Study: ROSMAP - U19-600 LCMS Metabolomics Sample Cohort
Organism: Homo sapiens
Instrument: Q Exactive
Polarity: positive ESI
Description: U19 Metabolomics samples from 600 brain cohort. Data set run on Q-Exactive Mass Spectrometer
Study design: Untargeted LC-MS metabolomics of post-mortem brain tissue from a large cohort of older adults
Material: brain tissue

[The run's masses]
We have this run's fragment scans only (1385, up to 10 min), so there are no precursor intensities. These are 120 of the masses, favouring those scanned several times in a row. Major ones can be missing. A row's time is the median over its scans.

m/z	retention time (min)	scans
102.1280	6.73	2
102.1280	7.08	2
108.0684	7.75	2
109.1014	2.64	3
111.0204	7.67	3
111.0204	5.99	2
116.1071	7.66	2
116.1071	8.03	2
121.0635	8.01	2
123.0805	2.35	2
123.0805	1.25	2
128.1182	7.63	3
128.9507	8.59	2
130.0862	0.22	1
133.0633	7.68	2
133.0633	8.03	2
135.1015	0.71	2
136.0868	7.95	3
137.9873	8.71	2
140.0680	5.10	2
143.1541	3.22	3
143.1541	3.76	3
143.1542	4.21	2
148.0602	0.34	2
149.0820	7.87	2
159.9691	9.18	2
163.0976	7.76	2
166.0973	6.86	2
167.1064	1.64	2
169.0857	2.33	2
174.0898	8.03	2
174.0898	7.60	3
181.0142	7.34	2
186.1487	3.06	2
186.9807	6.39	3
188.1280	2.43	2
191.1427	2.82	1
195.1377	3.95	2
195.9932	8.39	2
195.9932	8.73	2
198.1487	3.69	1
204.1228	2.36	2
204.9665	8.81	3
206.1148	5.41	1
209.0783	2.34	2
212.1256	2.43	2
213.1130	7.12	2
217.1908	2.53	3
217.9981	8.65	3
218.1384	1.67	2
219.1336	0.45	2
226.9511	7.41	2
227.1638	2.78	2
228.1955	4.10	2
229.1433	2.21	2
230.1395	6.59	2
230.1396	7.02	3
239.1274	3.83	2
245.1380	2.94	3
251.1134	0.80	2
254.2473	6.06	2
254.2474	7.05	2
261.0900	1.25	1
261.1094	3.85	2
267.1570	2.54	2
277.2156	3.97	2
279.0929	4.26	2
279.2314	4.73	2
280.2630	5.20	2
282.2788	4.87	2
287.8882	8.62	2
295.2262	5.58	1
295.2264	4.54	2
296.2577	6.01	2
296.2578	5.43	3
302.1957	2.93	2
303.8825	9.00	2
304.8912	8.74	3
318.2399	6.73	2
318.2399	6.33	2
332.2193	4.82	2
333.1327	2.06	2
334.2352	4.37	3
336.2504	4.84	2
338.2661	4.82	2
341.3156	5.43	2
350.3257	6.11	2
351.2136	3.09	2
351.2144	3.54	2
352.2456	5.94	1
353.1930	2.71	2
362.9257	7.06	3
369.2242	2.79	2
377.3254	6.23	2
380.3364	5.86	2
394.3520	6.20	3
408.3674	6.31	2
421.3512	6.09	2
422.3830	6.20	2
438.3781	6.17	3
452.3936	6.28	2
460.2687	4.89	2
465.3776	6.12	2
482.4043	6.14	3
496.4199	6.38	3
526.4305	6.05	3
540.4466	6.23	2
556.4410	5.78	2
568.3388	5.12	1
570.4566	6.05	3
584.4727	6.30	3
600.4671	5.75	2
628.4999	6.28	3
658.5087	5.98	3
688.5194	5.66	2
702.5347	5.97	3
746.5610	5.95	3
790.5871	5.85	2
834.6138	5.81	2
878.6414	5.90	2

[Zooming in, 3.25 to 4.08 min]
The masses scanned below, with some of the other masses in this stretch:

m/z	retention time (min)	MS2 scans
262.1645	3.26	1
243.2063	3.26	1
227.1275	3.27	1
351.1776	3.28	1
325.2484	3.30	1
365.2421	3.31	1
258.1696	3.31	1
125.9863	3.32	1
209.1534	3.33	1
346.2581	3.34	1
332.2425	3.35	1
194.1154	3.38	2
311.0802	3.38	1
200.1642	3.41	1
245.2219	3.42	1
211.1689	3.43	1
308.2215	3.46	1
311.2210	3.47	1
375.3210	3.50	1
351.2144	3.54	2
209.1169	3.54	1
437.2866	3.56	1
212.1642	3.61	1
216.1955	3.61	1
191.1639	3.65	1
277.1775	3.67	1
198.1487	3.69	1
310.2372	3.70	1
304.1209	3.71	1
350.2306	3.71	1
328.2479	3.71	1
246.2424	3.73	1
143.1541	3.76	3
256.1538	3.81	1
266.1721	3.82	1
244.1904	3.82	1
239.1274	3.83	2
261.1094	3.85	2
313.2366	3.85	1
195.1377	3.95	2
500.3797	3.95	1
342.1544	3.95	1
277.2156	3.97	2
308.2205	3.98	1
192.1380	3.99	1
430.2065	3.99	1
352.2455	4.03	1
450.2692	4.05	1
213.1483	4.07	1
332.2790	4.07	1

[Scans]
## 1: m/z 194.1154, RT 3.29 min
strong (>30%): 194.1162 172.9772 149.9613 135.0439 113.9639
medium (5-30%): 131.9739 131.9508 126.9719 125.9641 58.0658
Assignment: Reads as inorganic or metal-containing ion. A better scan would help confirm this. (p = 0.78)

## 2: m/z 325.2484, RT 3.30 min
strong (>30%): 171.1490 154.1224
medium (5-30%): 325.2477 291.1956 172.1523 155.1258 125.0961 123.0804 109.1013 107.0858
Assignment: Ion C18H33N2O3+, likely [M+H]+ of C18H32N2O3; structure open. (p = 0.89).
Peaks: 325.2477 precursor; 171.1490 C9H19N2O+; 154.1224 C9H16NO+; 125.0961 C8H13O+; 123.0804 C8H11O+; 109.1013 C8H13+; 107.0858 C8H11+

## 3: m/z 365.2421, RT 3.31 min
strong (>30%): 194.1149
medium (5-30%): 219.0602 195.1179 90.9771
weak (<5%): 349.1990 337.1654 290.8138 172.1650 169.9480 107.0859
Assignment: Ion formula probably C18H34N2NaO4+. (p = 0.81).
Peaks: 194.1149 C9H17NNaO2+

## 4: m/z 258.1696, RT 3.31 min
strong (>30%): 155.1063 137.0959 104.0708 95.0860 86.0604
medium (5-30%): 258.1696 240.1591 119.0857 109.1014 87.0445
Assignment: Ion C13H24NO4+, likely [M+H]+ of C13H23NO4; structure open. (p = 0.86).
Peaks: 258.1696 precursor; 240.1591 C13H22NO3+; 155.1063 C9H15O2+; 137.0959 C9H13O+; 119.0857 C9H11+; 109.1014 C8H13+; 104.0708 C4H10NO2+; 95.0860 C7H11+; 87.0445 C4H7O2+; 86.0604 C4H8NO+

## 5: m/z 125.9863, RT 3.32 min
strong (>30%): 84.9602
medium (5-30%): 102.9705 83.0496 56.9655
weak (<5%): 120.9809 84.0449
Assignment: Reads as calcium adduct ion (CaC3H4NO2+). (p = 0.65)

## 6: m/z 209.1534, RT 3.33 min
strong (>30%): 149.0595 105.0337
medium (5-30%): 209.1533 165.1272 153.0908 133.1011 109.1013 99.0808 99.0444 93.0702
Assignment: Ion C13H21O2+, likely [M+H]+ of C13H20O2; structure open. (p = 0.88).
Peaks: 209.1533 precursor; 165.1272 C11H17O+; 153.0908 C9H13O2+; 133.1011 C10H13+; 109.1013 C8H13+; 105.0337 C7H5O+; 99.0808 C6H11O+; 99.0444 C5H7O2+; 93.0702 C7H9+

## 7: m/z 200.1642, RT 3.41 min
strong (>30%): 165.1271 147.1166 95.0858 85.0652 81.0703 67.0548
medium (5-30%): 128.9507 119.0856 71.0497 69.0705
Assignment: The ion is C11H22NO2+. (p = 0.96).
Peaks: 165.1271 C11H17O+; 147.1166 C11H15+; 119.0856 C9H11+; 95.0858 C7H11+; 85.0652 C5H9O+; 81.0703 C6H9+; 71.0497 C4H7O+; 69.0705 C5H9+; 67.0548 C5H7+

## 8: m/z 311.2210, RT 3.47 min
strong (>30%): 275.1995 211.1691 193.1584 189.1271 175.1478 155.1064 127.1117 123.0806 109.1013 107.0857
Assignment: The ion is C18H31O4+. (p = 1.00).
Peaks: 211.1691 C13H23O2+; 193.1584 C13H21O+; 175.1478 C13H19+; 155.1064 C9H15O2+; 127.1117 C8H15O+; 123.0806 C8H11O+; 109.1013 C8H13+; 107.0857 C8H11+

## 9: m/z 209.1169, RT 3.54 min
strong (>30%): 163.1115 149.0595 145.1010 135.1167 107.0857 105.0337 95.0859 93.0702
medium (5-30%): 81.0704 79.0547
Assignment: Ion C12H17O3+, likely [M+H]+ of C12H16O3; structure open. (p = 0.98).
Peaks: 163.1115 C11H15O+; 149.0595 C9H9O2+; 145.1010 C11H13+; 135.1167 C10H15+; 107.0857 C8H11+; 105.0337 C7H5O+; 95.0859 C7H11+; 93.0702 C7H9+; 81.0704 C6H9+; 79.0547 C6H7+

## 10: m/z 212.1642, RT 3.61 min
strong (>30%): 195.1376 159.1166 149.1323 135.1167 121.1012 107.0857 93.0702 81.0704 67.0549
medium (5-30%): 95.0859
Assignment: The ion is C12H22NO2+. (p = 1.00).
Peaks: 195.1376 C12H19O2+; 159.1166 C12H15+; 149.1323 C11H17+; 135.1167 C10H15+; 121.1012 C9H13+; 107.0857 C8H11+; 95.0859 C7H11+; 93.0702 C7H9+; 81.0704 C6H9+; 67.0549 C5H7+

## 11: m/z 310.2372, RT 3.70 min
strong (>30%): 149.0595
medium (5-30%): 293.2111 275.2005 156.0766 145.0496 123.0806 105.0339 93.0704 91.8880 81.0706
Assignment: Ion C18H32NO3+, likely [M+NH4]+ of C18H28O3; structure open. (p = 0.92).
Ranked candidates for C18H28O3 [M+NH4]+: 2-nonoxyethyl benzoate, CCCCCCCCCOCCOC(=O)c1ccccc1 (0.18); 11-hydroxyundecyl benzoate, O=C(OCCCCCCCCCCCO)c1ccccc1 (0.04); other (0.78)
Peaks: 293.2111 C18H29O3+; 275.2005 C18H27O2+; 149.0595 C9H9O2+; 123.0806 C8H11O+; 105.0339 C7H5O+; 93.0704 C7H9+; 81.0706 C6H9+

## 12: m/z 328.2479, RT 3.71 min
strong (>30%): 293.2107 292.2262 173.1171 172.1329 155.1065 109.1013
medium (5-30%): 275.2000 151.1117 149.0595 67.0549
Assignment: The ion is C18H34NO4+. (p = 1.00).
Peaks: 293.2107 C18H29O3+; 173.1171 C9H17O3+; 172.1329 C9H18NO2+; 155.1065 C9H15O2+; 151.1117 C10H15O+; 149.0595 C9H9O2+; 109.1013 C8H13+; 67.0549 C5H7+

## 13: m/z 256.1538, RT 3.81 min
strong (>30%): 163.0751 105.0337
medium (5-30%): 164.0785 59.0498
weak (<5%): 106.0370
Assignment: Ion C13H22NO4+, likely [M+NH4]+ of C13H18O4; structure open. (p = 0.98). Class: Benzene and substituted derivatives.
Ranked candidates for C13H18O4 [M+NH4]+: 1-(2-hydroxypropoxy)propan-2-yl benzoate, CC(O)COCC(C)OC(=O)c1ccccc1 (0.13); 1-(1-hydroxypropan-2-yloxy)propan-2-yl benzoate, CC(CO)OCC(C)OC(=O)c1ccccc1 (0.10); 2-(2-hydroxypropoxy)propyl benzoate, CC(O)COC(C)COC(=O)c1ccccc1 (0.04); 2-(1-hydroxypropan-2-yloxy)propyl benzoate, CC(CO)OC(C)COC(=O)c1ccccc1 (0.03); other (0.70)
Peaks: 163.0751 C10H11O2+; 105.0337 C7H5O+; 59.0498 C3H7O+

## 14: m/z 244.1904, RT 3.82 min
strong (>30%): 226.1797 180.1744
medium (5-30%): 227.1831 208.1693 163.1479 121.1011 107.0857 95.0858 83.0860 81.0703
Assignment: Ion C13H26NO3+, likely [M+H]+ of C13H25NO3; structure open. (p = 0.97).
Ranked candidates for C13H25NO3 [M+H]+: 13-amino-13-oxotridecanoic acid, NC(=O)CCCCCCCCCCCC(=O)O (in silico) (0.21); other (0.79)
Peaks: 226.1797 C13H24NO2+; 208.1693 C13H22NO+; 180.1744 C12H22N+; 163.1479 C12H19+; 121.1011 C9H13+; 107.0857 C8H11+; 95.0858 C7H11+; 83.0860 C6H11+; 81.0703 C6H9+

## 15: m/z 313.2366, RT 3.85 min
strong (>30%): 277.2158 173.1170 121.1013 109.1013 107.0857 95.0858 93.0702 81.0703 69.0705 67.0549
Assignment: The ion is C18H33O4+. (p = 1.00).
Peaks: 277.2158 C18H29O2+; 173.1170 C9H17O3+; 121.1013 C9H13+; 109.1013 C8H13+; 107.0857 C8H11+; 95.0858 C7H11+; 93.0702 C7H9+; 81.0703 C6H9+; 69.0705 C5H9+; 67.0549 C5H7+

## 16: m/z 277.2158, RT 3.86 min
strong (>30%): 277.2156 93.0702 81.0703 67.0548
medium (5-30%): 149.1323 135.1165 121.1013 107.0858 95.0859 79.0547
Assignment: The ion is C18H29O2+. (p = 1.00).
Peaks: 277.2156 precursor; 149.1323 C11H17+; 135.1165 C10H15+; 121.1013 C9H13+; 107.0858 C8H11+; 95.0859 C7H11+; 93.0702 C7H9+; 81.0703 C6H9+; 79.0547 C6H7+; 67.0548 C5H7+

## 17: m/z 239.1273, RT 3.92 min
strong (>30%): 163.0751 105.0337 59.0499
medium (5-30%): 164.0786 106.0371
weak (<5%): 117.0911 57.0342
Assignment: Elutes with scan 13, and the two masses fit one molecule, C13H18O4, as [M+NH4]+ there and [M+H]+ here. So this ion is probably C13H19O4+.
Ranked candidates for C13H18O4 [M+H]+: 1-(1-hydroxypropan-2-yloxy)propan-2-yl benzoate, CC(CO)OCC(C)OC(=O)c1ccccc1 (0.05); 3-(3-hydroxypropoxy)propyl benzoate, O=C(OCCCOCCCO)c1ccccc1 (0.04); 1-(2-hydroxypropoxy)propan-2-yl benzoate, CC(O)COCC(C)OC(=O)c1ccccc1 (0.03); other (0.88)
Peaks: 163.0751 C10H11O2+; 105.0337 C7H5O+; 59.0499 C3H7O+; 57.0342 C3H5O+

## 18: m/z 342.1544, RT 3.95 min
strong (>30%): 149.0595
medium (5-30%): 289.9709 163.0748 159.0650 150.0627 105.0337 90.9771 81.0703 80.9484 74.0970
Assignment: Ion C16H24NO7+, likely [M+NH4]+ of C16H20O7; structure open. (p = 0.93).
Peaks: 163.0748 C10H11O2+; 159.0650 C7H11O4+; 149.0595 C9H9O2+; 105.0337 C7H5O+; 81.0703 C6H9+

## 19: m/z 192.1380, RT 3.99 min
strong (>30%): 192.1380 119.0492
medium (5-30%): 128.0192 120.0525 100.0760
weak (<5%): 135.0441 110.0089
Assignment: The ion is C12H18NO+. (p = 1.00). Class: Benzene and substituted derivatives.
Peaks: 192.1380 precursor; 119.0492 C8H7O+; 100.0760 C5H10NO+

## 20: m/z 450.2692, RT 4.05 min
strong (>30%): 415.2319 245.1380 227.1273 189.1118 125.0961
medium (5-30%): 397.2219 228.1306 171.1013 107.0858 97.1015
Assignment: Ion formula probably C21H40NO9+.
Peaks: 397.2219 C21H33O7+; 245.1380 C12H21O5+; 227.1273 C12H19O4+; 189.1118 C9H17O4+; 171.1013 C9H15O3+; 125.0961 C8H13O+; 107.0858 C8H11+; 97.1015 C7H13+

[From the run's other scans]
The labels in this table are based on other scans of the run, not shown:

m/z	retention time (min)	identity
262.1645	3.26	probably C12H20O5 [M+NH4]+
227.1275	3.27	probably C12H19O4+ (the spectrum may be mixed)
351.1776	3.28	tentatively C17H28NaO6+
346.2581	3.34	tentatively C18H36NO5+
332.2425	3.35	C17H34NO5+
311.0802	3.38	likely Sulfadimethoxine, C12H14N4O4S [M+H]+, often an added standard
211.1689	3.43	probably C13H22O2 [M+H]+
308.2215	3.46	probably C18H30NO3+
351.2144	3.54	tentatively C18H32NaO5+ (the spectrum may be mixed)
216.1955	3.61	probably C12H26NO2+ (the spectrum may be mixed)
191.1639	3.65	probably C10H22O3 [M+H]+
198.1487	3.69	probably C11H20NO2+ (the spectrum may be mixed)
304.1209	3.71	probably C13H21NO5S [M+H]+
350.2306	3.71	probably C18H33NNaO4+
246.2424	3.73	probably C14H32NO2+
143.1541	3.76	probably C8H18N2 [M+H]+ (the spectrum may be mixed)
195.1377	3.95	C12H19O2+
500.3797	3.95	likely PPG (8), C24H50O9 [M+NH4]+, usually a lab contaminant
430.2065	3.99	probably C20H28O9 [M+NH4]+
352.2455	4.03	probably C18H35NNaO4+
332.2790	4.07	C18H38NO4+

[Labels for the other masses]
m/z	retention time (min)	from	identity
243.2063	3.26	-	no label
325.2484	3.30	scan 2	probably C18H32N2O3 [M+H]+
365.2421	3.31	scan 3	tentatively C18H34N2NaO4+
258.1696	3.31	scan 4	probably C13H23NO4 [M+H]+
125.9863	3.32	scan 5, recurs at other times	probably a calcium adduct ion (perhaps background, or a peak's tail)
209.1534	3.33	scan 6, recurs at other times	probably C13H20O2 [M+H]+ (perhaps background, or a peak's tail)
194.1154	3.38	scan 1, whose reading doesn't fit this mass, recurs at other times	no label (perhaps background, or a peak's tail)
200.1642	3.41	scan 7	C11H22NO2+
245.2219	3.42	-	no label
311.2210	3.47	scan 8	C18H31O4+
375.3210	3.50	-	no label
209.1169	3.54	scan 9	probably C12H16O3 [M+H]+
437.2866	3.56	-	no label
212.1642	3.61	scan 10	C12H22NO2+
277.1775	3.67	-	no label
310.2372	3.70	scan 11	probably C18H28O3 [M+NH4]+
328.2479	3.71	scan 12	C18H34NO4+
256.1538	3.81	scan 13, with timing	probably [M+NH4]+ of the molecule that gives 239.1274 (C13H18O4)
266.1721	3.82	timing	probably [M+Na]+ of the molecule that gives 244.1904 (C13H25NO3)
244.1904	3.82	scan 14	probably C13H25NO3 [M+H]+
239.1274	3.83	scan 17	probably C13H18O4 [M+H]+
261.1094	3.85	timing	probably [M+Na]+ of the molecule that gives 239.1274 (C13H18O4)
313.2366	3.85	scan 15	C18H33O4+
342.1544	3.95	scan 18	probably C16H20O7 [M+NH4]+
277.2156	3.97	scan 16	C18H29O2+
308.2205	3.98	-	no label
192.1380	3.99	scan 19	C12H18NO+
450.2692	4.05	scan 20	tentatively C21H40NO9+
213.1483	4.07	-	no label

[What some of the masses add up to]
- At 3.82 min, 2 masses probably come from one molecule, C13H25NO3: 244.1904 [M+H]+ and 266.1721 [M+Na]+.
- At 3.83 min, 3 masses probably come from one molecule, C13H18O4: 239.1274 [M+H]+, 261.1094 [M+Na]+ and 256.1538 [M+NH4]+.